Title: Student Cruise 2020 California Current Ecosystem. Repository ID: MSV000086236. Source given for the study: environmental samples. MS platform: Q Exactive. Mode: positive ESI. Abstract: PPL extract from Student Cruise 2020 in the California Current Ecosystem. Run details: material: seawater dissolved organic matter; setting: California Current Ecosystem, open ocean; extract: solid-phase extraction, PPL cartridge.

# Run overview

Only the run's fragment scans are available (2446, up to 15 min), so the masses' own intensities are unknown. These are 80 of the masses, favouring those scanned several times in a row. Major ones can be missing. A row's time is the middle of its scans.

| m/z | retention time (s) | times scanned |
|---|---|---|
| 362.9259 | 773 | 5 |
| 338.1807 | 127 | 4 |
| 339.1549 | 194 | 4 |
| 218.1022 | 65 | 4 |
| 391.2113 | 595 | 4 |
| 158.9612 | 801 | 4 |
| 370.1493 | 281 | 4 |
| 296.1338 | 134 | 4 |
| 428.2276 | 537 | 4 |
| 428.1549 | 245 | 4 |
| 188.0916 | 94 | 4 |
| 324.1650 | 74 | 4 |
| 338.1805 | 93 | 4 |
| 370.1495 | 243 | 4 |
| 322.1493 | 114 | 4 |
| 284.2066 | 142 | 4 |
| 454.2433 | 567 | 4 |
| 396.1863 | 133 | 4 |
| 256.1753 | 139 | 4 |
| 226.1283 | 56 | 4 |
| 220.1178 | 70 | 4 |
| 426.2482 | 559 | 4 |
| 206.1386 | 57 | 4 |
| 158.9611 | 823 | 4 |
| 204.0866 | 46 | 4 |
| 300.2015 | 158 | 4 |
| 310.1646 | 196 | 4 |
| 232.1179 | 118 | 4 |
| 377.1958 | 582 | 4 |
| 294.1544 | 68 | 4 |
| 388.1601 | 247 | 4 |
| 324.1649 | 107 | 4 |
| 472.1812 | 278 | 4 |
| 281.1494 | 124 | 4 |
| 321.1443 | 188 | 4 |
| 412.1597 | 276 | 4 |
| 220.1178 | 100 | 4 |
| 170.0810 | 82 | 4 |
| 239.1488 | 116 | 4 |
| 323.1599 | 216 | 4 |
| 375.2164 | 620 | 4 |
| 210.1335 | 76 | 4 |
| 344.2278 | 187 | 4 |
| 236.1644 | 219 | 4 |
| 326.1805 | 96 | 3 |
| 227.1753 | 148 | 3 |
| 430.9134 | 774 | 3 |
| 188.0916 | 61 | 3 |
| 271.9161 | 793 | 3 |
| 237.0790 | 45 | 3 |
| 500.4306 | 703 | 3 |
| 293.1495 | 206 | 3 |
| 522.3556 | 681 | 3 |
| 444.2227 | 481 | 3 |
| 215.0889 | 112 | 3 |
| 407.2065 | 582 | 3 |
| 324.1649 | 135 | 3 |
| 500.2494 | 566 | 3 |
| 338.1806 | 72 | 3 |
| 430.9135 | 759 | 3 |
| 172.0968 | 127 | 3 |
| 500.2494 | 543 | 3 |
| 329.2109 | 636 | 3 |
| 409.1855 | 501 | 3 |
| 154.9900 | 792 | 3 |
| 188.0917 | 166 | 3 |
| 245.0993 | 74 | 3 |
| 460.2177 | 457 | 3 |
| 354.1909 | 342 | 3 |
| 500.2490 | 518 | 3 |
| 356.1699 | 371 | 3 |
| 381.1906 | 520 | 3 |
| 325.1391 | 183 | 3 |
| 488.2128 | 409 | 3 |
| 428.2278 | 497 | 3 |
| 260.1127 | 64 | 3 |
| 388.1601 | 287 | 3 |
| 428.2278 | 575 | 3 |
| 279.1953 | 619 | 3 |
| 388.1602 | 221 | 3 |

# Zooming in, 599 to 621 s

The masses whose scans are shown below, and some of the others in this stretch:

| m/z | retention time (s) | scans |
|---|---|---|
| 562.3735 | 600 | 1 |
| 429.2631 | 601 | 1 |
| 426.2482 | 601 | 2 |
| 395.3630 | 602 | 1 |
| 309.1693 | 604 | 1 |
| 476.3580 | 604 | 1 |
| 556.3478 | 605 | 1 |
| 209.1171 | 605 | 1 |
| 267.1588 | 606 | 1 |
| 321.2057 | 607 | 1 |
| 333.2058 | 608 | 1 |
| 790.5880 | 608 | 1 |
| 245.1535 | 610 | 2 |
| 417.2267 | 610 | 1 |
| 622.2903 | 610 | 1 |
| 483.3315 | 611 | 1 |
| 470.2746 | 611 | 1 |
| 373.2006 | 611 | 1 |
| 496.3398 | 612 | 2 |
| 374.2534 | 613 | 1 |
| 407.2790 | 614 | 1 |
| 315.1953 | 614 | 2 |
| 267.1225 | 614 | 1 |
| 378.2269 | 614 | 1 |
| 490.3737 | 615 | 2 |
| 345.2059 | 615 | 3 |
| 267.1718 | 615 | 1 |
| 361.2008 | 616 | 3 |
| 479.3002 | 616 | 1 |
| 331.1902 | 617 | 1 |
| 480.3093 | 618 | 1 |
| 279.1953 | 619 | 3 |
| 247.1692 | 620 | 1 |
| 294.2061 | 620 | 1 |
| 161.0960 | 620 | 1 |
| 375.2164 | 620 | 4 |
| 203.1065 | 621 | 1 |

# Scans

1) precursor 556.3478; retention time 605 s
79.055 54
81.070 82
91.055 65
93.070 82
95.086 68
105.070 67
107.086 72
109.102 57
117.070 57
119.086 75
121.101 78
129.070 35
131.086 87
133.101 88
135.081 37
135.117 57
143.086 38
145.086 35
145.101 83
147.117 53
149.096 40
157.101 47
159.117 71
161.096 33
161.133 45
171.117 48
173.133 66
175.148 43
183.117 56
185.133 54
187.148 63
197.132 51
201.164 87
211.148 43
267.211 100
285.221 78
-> C29H50NO9+; most likely C29H46O9 as [M+NH4]+. No structure assigned.
Peak formulas, by exact mass: 267.211: C20H27+; 211.148: C16H19+; 201.164: C15H21+; 197.132: C15H17+; 187.148: C14H19+; 185.133: C14H17+; 183.117: C14H15+; 175.148: C13H19+; 173.133: C13H17+; 171.117: C13H15+; 161.133: C12H17+; 161.096: C11H13O+; 159.117: C12H15+; 157.101: C12H13+; 149.096: C10H13O+; 147.117: C11H15+; 145.101: C11H13+; 145.086: C7H13O3+; 143.086: C11H11+; 135.117: C10H15+; 135.081: C9H11O+; 133.101: C10H13+; 131.086: C10H11+; 129.070: C10H9+; 121.101: C9H13+; 119.086: C9H11+; 117.070: C9H9+; 109.102: C8H13+; 107.086: C8H11+; 105.070: C8H9+; 95.086: C7H11+; 93.070: C7H9+; 91.055: C7H7+; 81.070: C6H9+; 79.055: C6H7+

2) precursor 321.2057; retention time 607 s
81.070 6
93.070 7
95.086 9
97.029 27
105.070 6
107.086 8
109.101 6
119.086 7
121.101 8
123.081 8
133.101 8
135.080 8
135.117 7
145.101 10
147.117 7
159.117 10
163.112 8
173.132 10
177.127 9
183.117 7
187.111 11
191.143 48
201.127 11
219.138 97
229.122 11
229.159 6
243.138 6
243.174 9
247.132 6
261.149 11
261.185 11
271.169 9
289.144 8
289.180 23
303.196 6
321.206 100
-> The ion is C19H29O4+.
Peak formulas, by exact mass: 321.206: precursor; 303.196: C19H27O3+ loss of H2O; 261.185: C17H25O2+ loss of C2H4O2; 261.149: C16H21O3+ loss of C3H8O; 243.138: C16H19O2+; 229.159: C16H21O+ loss of C3H8O3; 219.138: C14H19O2+; 201.127: C14H17O+; 191.143: C13H19O+; 187.111: C13H15O+; 177.127: C12H17O+; 173.132: C13H17+; 163.112: C11H15O+; 159.117: C12H15+; 147.117: C11H15+; 145.101: C11H13+; 135.117: C10H15+; 135.080: C9H11O+; 133.101: C10H13+; 123.081: C8H11O+; 121.101: C9H13+; 119.086: C9H11+; 109.101: C8H13+; 107.086: C8H11+; 105.070: C8H9+; 97.029: C5H5O2+; 95.086: C7H11+; 93.070: C7H9+; 81.070: C6H9+

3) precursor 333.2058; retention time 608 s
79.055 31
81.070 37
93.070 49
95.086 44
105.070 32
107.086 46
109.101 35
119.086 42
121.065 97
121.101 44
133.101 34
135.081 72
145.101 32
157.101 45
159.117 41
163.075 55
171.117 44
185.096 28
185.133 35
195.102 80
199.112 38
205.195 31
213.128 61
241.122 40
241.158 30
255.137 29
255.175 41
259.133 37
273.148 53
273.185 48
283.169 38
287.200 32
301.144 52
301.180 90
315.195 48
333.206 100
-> The ion is C20H29O4+.
Peak formulas, by exact mass: 333.206: precursor; 315.195: C20H27O3+ loss of H2O; 301.180: C19H25O3+ loss of CH4O; 273.148: C17H21O3+ loss of C3H8O; 259.133: C16H19O3+ loss of C4H10O; 255.175: C18H23O+ loss of C2H6O3; 213.128: C15H17O+; 205.195: C15H25+; 199.112: C14H15O+; 195.102: C11H15O3+; 185.133: C14H17+; 185.096: C13H13O+; 171.117: C13H15+; 163.075: C10H11O2+; 159.117: C12H15+; 157.101: C12H13+; 145.101: C11H13+; 135.081: C9H11O+; 133.101: C10H13+; 121.101: C9H13+; 121.065: C8H9O+; 119.086: C9H11+; 109.101: C8H13+; 107.086: C8H11+; 105.070: C8H9+; 95.086: C7H11+; 93.070: C7H9+; 81.070: C6H9+; 79.055: C6H7+

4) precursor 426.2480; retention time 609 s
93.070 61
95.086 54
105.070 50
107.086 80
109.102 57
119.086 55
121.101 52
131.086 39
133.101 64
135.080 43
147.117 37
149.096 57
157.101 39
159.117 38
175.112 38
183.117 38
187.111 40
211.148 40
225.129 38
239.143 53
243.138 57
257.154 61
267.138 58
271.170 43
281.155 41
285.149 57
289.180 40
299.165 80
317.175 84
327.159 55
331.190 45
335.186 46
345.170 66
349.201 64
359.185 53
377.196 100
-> C22H36NO7+; most likely C22H32O7 as [M+NH4]+. No structure assigned.
Peak formulas, by exact mass: 377.196: C21H29O6+; 345.170: C20H25O5+; 335.186: C19H27O5+ loss of C3H9NO2; 317.175: C19H25O4+; 299.165: C19H23O3+; 289.180: C18H25O3+; 281.155: C19H21O2+; 225.129: C16H17O+; 211.148: C16H19+; 183.117: C14H15+; 175.112: C12H15O+; 159.117: C12H15+; 157.101: C12H13+; 149.096: C10H13O+; 147.117: C11H15+; 135.080: C9H11O+; 133.101: C10H13+; 131.086: C10H11+; 121.101: C9H13+; 119.086: C9H11+; 109.102: C8H13+; 107.086: C8H11+; 105.070: C8H9+; 95.086: C7H11+; 93.070: C7H9+

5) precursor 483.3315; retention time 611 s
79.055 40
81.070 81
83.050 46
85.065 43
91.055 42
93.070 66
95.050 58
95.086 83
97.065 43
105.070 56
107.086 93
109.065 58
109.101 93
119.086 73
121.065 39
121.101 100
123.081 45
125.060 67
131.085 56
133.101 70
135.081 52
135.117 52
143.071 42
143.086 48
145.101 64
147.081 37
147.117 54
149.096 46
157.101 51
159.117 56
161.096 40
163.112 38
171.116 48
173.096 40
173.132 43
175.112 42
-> C27H47O7+; most likely C27H46O7 as [M+H]+. No structure assigned.
Peak formulas, by exact mass: 175.112: C12H15O+; 173.132: C13H17+; 173.096: C12H13O+; 163.112: C11H15O+; 161.096: C11H13O+; 159.117: C12H15+; 157.101: C12H13+; 149.096: C10H13O+; 147.117: C11H15+; 147.081: C10H11O+; 145.101: C11H13+; 143.086: C11H11+; 143.071: C7H11O3+; 135.117: C10H15+; 135.081: C9H11O+; 133.101: C10H13+; 131.085: C10H11+; 125.060: C7H9O2+; 123.081: C8H11O+; 121.101: C9H13+; 121.065: C8H9O+; 119.086: C9H11+; 109.101: C8H13+; 109.065: C7H9O+; 107.086: C8H11+; 105.070: C8H9+; 97.065: C6H9O+; 95.086: C7H11+; 95.050: C6H7O+; 93.070: C7H9+; 91.055: C7H7+; 85.065: C5H9O+; 83.050: C5H7O+; 81.070: C6H9+; 79.055: C6H7+

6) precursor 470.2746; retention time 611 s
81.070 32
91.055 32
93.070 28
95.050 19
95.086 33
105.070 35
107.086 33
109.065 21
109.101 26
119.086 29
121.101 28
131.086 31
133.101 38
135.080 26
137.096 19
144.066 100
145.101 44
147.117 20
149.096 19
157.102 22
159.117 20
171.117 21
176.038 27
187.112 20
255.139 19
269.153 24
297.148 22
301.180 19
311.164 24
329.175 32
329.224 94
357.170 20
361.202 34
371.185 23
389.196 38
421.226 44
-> The ion is C24H40NO8+.
Peak formulas, by exact mass: 389.196: C22H29O6+; 361.202: C21H29O5+; 357.170: C21H25O5+; 255.139: C17H19O2+; 187.112: C13H15O+; 171.117: C13H15+; 159.117: C12H15+; 157.102: C12H13+; 149.096: C10H13O+; 147.117: C11H15+; 145.101: C11H13+; 137.096: C9H13O+; 135.080: C9H11O+; 133.101: C10H13+; 131.086: C10H11+; 121.101: C9H13+; 119.086: C9H11+; 109.101: C8H13+; 109.065: C7H9O+; 107.086: C8H11+; 105.070: C8H9+; 95.086: C7H11+; 95.050: C6H7O+; 93.070: C7H9+; 91.055: C7H7+; 81.070: C6H9+

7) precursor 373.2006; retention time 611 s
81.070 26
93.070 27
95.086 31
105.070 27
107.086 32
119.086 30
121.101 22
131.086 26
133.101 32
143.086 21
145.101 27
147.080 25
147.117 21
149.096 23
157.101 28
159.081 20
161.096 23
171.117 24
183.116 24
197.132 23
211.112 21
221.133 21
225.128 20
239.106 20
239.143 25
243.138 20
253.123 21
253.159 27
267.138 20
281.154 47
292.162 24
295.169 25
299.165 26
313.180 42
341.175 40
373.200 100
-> The ion is C22H29O5+.
Peak formulas, by exact mass: 373.200: precursor; 341.175: C21H25O4+ loss of CH4O; 313.180: C20H25O3+ loss of C2H4O2; 299.165: C19H23O3+ loss of C3H6O2; 295.169: C20H23O2+ loss of C2H6O3; 281.154: C19H21O2+ loss of C3H8O3; 267.138: C18H19O2+; 253.159: C18H21O+; 253.123: C17H17O2+; 243.138: C16H19O2+; 239.106: C16H15O2+; 225.128: C16H17O+; 221.133: C17H17+; 211.112: C15H15O+; 197.132: C15H17+; 183.116: C14H15+; 171.117: C13H15+; 161.096: C11H13O+; 159.081: C11H11O+; 157.101: C12H13+; 149.096: C10H13O+; 147.117: C11H15+; 147.080: C10H11O+; 145.101: C11H13+; 143.086: C11H11+; 133.101: C10H13+; 131.086: C10H11+; 121.101: C9H13+; 119.086: C9H11+; 107.086: C8H11+; 105.070: C8H9+; 95.086: C7H11+; 93.070: C7H9+; 81.070: C6H9+

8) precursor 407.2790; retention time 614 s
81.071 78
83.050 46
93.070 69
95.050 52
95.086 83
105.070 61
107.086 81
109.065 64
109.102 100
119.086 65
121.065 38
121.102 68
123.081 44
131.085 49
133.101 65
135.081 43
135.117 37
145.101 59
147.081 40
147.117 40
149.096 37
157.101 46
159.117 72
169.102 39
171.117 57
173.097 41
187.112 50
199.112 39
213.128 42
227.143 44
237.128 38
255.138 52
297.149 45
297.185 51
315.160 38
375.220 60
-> C24H39O5+; most likely C24H38O5 as [M+H]+. No structure assigned.
Peak formulas, by exact mass: 213.128: C15H17O+; 199.112: C14H15O+; 187.112: C13H15O+; 173.097: C12H13O+; 171.117: C13H15+; 169.102: C13H13+; 159.117: C12H15+; 157.101: C12H13+; 149.096: C10H13O+; 147.117: C11H15+; 147.081: C10H11O+; 145.101: C11H13+; 135.117: C10H15+; 135.081: C9H11O+; 133.101: C10H13+; 131.085: C10H11+; 123.081: C8H11O+; 121.102: C9H13+; 121.065: C8H9O+; 119.086: C9H11+; 109.102: C8H13+; 109.065: C7H9O+; 107.086: C8H11+; 105.070: C8H9+; 95.086: C7H11+; 95.050: C6H7O+; 93.070: C7H9+; 83.050: C5H7O+; 81.071: C6H9+

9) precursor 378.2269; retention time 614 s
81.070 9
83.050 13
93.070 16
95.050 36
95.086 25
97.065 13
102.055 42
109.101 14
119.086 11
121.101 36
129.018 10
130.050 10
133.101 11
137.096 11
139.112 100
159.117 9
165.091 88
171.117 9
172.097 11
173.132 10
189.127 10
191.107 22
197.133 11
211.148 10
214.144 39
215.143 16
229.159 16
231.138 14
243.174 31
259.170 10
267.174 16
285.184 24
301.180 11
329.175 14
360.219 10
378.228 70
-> The ion is C21H32NO5+.
Peak formulas, by exact mass: 378.228: precursor; 329.175: C20H25O4+; 301.180: C19H25O3+ loss of C2H7NO2; 259.170: C17H23O2+; 243.174: C17H23O+; 231.138: C15H19O2+; 229.159: C16H21O+; 215.143: C15H19O+; 214.144: C11H20NO3+; 211.148: C16H19+; 197.133: C15H17+; 191.107: C12H15O2+; 189.127: C13H17O+; 173.132: C13H17+; 172.097: C8H14NO3+; 171.117: C13H15+; 165.091: C10H13O2+; 159.117: C12H15+; 139.112: C9H15O+; 137.096: C9H13O+; 133.101: C10H13+; 130.050: C5H8NO3+; 129.018: C5H5O4+; 121.101: C9H13+; 119.086: C9H11+; 109.101: C8H13+; 102.055: C4H8NO2+; 97.065: C6H9O+; 95.086: C7H11+; 95.050: C6H7O+; 93.070: C7H9+; 83.050: C5H7O+; 81.070: C6H9+

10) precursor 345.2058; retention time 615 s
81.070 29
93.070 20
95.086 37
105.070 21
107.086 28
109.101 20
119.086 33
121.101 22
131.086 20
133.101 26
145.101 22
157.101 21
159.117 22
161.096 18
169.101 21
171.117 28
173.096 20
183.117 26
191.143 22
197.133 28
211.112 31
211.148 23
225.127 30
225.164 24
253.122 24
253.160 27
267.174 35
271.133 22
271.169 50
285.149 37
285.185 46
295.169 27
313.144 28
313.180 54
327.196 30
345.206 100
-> The ion is C21H29O4+.
Peak formulas, by exact mass: 345.206: precursor; 327.196: C21H27O3+ loss of H2O; 313.180: C20H25O3+ loss of CH4O; 295.169: C20H23O2+; 285.185: C19H25O2+ loss of C2H4O2; 285.149: C18H21O3+ loss of C3H8O; 271.169: C18H23O2+ loss of C3H6O2; 271.133: C17H19O3+ loss of C4H10O; 267.174: C19H23O+ loss of C2H6O3; 253.160: C18H21O+ loss of C3H8O3; 225.164: C17H21+; 225.127: C16H17O+; 211.148: C16H19+; 211.112: C15H15O+; 197.133: C15H17+; 191.143: C13H19O+; 183.117: C14H15+; 173.096: C12H13O+; 171.117: C13H15+; 169.101: C13H13+; 161.096: C11H13O+; 159.117: C12H15+; 157.101: C12H13+; 145.101: C11H13+; 133.101: C10H13+; 131.086: C10H11+; 121.101: C9H13+; 119.086: C9H11+; 109.101: C8H13+; 107.086: C8H11+; 105.070: C8H9+; 95.086: C7H11+; 93.070: C7H9+; 81.070: C6H9+

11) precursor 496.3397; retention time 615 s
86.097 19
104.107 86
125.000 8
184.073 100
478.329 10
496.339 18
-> Fragments are those of a lysophosphatidylcholine. Mass fits LPC 16:0, C24H50NO7P, as [M+H]+. The spectrum gives chain length, not branching or attachment site.
Peak formulas, by exact mass: 496.339: precursor; 184.073: C5H15NO4P+; 125.000: C2H6O4P+; 104.107: C5H14NO+; 86.097: C5H12N+

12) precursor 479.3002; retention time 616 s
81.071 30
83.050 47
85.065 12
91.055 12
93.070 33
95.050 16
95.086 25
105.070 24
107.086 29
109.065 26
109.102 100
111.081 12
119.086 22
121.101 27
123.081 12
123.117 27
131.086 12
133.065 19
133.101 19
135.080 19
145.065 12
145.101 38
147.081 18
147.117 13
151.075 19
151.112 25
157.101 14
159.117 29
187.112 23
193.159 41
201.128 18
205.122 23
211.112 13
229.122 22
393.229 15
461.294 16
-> The ion is C27H43O7+.
Peak formulas, by exact mass: 393.229: C22H33O6+ loss of C5H10O; 229.122: C15H17O2+; 211.112: C15H15O+; 205.122: C13H17O2+; 201.128: C14H17O+; 193.159: C13H21O+; 187.112: C13H15O+; 159.117: C12H15+; 157.101: C12H13+; 151.112: C10H15O+; 151.075: C9H11O2+; 147.117: C11H15+; 147.081: C10H11O+; 145.101: C11H13+; 145.065: C10H9O+; 135.080: C9H11O+; 133.101: C10H13+; 133.065: C9H9O+; 131.086: C10H11+; 123.117: C9H15+; 123.081: C8H11O+; 121.101: C9H13+; 119.086: C9H11+; 111.081: C7H11O+; 109.102: C8H13+; 109.065: C7H9O+; 107.086: C8H11+; 105.070: C8H9+; 95.086: C7H11+; 95.050: C6H7O+; 93.070: C7H9+; 91.055: C7H7+; 85.065: C5H9O+; 83.050: C5H7O+; 81.071: C6H9+

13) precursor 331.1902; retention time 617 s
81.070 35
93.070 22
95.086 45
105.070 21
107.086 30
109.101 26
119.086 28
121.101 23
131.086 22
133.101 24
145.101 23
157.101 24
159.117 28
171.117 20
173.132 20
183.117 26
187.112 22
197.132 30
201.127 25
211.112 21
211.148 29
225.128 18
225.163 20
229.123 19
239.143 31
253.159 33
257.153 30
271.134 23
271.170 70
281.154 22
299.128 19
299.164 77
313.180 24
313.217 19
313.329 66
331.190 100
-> The ion is C20H27O4+.
Peak formulas, by exact mass: 331.190: precursor; 313.180: C20H25O3+ loss of H2O; 299.164: C19H23O3+ loss of CH4O; 281.154: C19H21O2+; 271.170: C18H23O2+ loss of C2H4O2; 271.134: C17H19O3+ loss of C3H8O; 253.159: C18H21O+ loss of C2H6O3; 239.143: C17H19O+ loss of C3H8O3; 229.123: C15H17O2+; 225.128: C16H17O+; 211.148: C16H19+; 211.112: C15H15O+; 201.127: C14H17O+; 197.132: C15H17+; 187.112: C13H15O+; 183.117: C14H15+; 173.132: C13H17+; 171.117: C13H15+; 159.117: C12H15+; 157.101: C12H13+; 145.101: C11H13+; 133.101: C10H13+; 131.086: C10H11+; 121.101: C9H13+; 119.086: C9H11+; 109.101: C8H13+; 107.086: C8H11+; 105.070: C8H9+; 95.086: C7H11+; 93.070: C7H9+; 81.070: C6H9+

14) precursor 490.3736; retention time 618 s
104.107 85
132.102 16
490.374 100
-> The ion is C26H52NO7+.
Peak formulas, by exact mass: 490.374: precursor; 132.102: C6H14NO2+; 104.107: C5H14NO+

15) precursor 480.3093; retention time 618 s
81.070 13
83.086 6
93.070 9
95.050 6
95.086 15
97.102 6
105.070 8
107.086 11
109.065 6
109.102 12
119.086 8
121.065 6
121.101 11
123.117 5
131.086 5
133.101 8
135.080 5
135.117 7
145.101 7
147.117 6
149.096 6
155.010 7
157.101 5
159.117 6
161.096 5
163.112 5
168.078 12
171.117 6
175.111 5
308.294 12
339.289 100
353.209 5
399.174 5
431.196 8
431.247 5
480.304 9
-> Fragments are those of a lysophosphatidylethanolamine. Mass fits LPE 18:1, C23H46NO7P, as [M+H]+. Double-bond position and branching are not determined.
Peak formulas, by exact mass: 480.304: precursor; 353.209: C16H34O6P+; 171.117: C13H15+; 168.078: C5H15NO3P+; 163.112: C11H15O+; 161.096: C11H13O+; 159.117: C12H15+; 157.101: C12H13+; 155.010: C3H8O5P+; 149.096: C10H13O+; 147.117: C11H15+; 145.101: C11H13+; 135.117: C10H15+; 135.080: C9H11O+; 133.101: C10H13+; 131.086: C10H11+; 123.117: C9H15+; 121.101: C9H13+; 121.065: C8H9O+; 119.086: C9H11+; 109.102: C8H13+; 109.065: C7H9O+; 107.086: C8H11+; 105.070: C8H9+; 97.102: C7H13+; 95.086: C7H11+; 95.050: C6H7O+; 93.070: C7H9+; 83.086: C6H11+; 81.070: C6H9+

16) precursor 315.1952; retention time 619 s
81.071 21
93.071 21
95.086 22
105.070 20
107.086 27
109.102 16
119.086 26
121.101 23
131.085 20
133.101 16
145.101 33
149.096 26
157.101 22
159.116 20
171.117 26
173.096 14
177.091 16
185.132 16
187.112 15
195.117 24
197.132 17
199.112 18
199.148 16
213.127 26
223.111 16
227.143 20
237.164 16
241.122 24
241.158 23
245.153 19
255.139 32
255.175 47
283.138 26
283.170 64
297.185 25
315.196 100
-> The ion is C20H27O3+.
Peak formulas, by exact mass: 315.196: precursor; 297.185: C20H25O2+ loss of H2O; 283.170: C19H23O2+ loss of CH4O; 255.175: C18H23O+ loss of C2H4O2; 255.139: C17H19O2+ loss of C3H8O; 241.122: C16H17O2+ loss of C4H10O; 237.164: C18H21+ loss of C2H6O3; 227.143: C16H19O+ loss of C4H8O2; 213.127: C15H17O+; 199.148: C15H19+; 199.112: C14H15O+; 197.132: C15H17+; 195.117: C15H15+; 187.112: C13H15O+; 185.132: C14H17+; 177.091: C11H13O2+; 173.096: C12H13O+; 171.117: C13H15+; 159.116: C12H15+; 157.101: C12H13+; 149.096: C10H13O+; 145.101: C11H13+; 133.101: C10H13+; 131.085: C10H11+; 121.101: C9H13+; 119.086: C9H11+; 109.102: C8H13+; 107.086: C8H11+; 105.070: C8H9+; 95.086: C7H11+; 93.071: C7H9+; 81.071: C6H9+

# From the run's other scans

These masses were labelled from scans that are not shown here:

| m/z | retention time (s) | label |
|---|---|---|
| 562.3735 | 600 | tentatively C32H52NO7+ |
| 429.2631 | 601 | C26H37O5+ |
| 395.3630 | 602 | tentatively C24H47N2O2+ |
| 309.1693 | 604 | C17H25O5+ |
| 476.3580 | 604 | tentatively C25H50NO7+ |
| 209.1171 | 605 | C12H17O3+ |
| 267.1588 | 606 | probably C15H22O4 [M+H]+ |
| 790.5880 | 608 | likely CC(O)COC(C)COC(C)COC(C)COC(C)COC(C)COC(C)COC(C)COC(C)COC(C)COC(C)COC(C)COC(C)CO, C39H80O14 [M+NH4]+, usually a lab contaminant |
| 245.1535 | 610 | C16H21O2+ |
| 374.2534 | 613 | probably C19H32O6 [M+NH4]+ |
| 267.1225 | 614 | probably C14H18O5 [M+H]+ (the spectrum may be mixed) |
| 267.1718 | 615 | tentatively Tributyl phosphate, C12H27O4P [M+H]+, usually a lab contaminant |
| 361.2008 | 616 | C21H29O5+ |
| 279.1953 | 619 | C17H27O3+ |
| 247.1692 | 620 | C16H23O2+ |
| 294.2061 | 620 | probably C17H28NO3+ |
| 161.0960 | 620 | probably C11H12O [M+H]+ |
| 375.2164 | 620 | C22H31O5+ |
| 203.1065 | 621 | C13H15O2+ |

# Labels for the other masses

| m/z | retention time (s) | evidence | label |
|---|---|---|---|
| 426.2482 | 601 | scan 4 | probably C22H32O7 [M+NH4]+ |
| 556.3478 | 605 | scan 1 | probably C29H46O9 [M+NH4]+ |
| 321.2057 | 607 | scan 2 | C19H29O4+ |
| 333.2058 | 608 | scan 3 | C20H29O4+ |
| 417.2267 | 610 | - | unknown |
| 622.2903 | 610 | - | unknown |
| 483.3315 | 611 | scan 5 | probably C27H46O7 [M+H]+ |
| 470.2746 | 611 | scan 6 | C24H40NO8+ |
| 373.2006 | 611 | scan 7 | C22H29O5+ |
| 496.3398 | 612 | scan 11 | LPC 16:0, C24H50NO7P [M+H]+ |
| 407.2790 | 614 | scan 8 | probably C24H38O5 [M+H]+ |
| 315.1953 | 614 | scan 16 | C20H27O3+ |
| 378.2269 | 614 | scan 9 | C21H32NO5+ |
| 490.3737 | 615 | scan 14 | C26H52NO7+ |
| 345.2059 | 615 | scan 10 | C21H29O4+ |
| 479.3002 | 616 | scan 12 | C27H43O7+ |
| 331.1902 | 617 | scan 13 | C20H27O4+ |
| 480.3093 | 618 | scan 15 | LPE 18:1, C23H46NO7P [M+H]+ |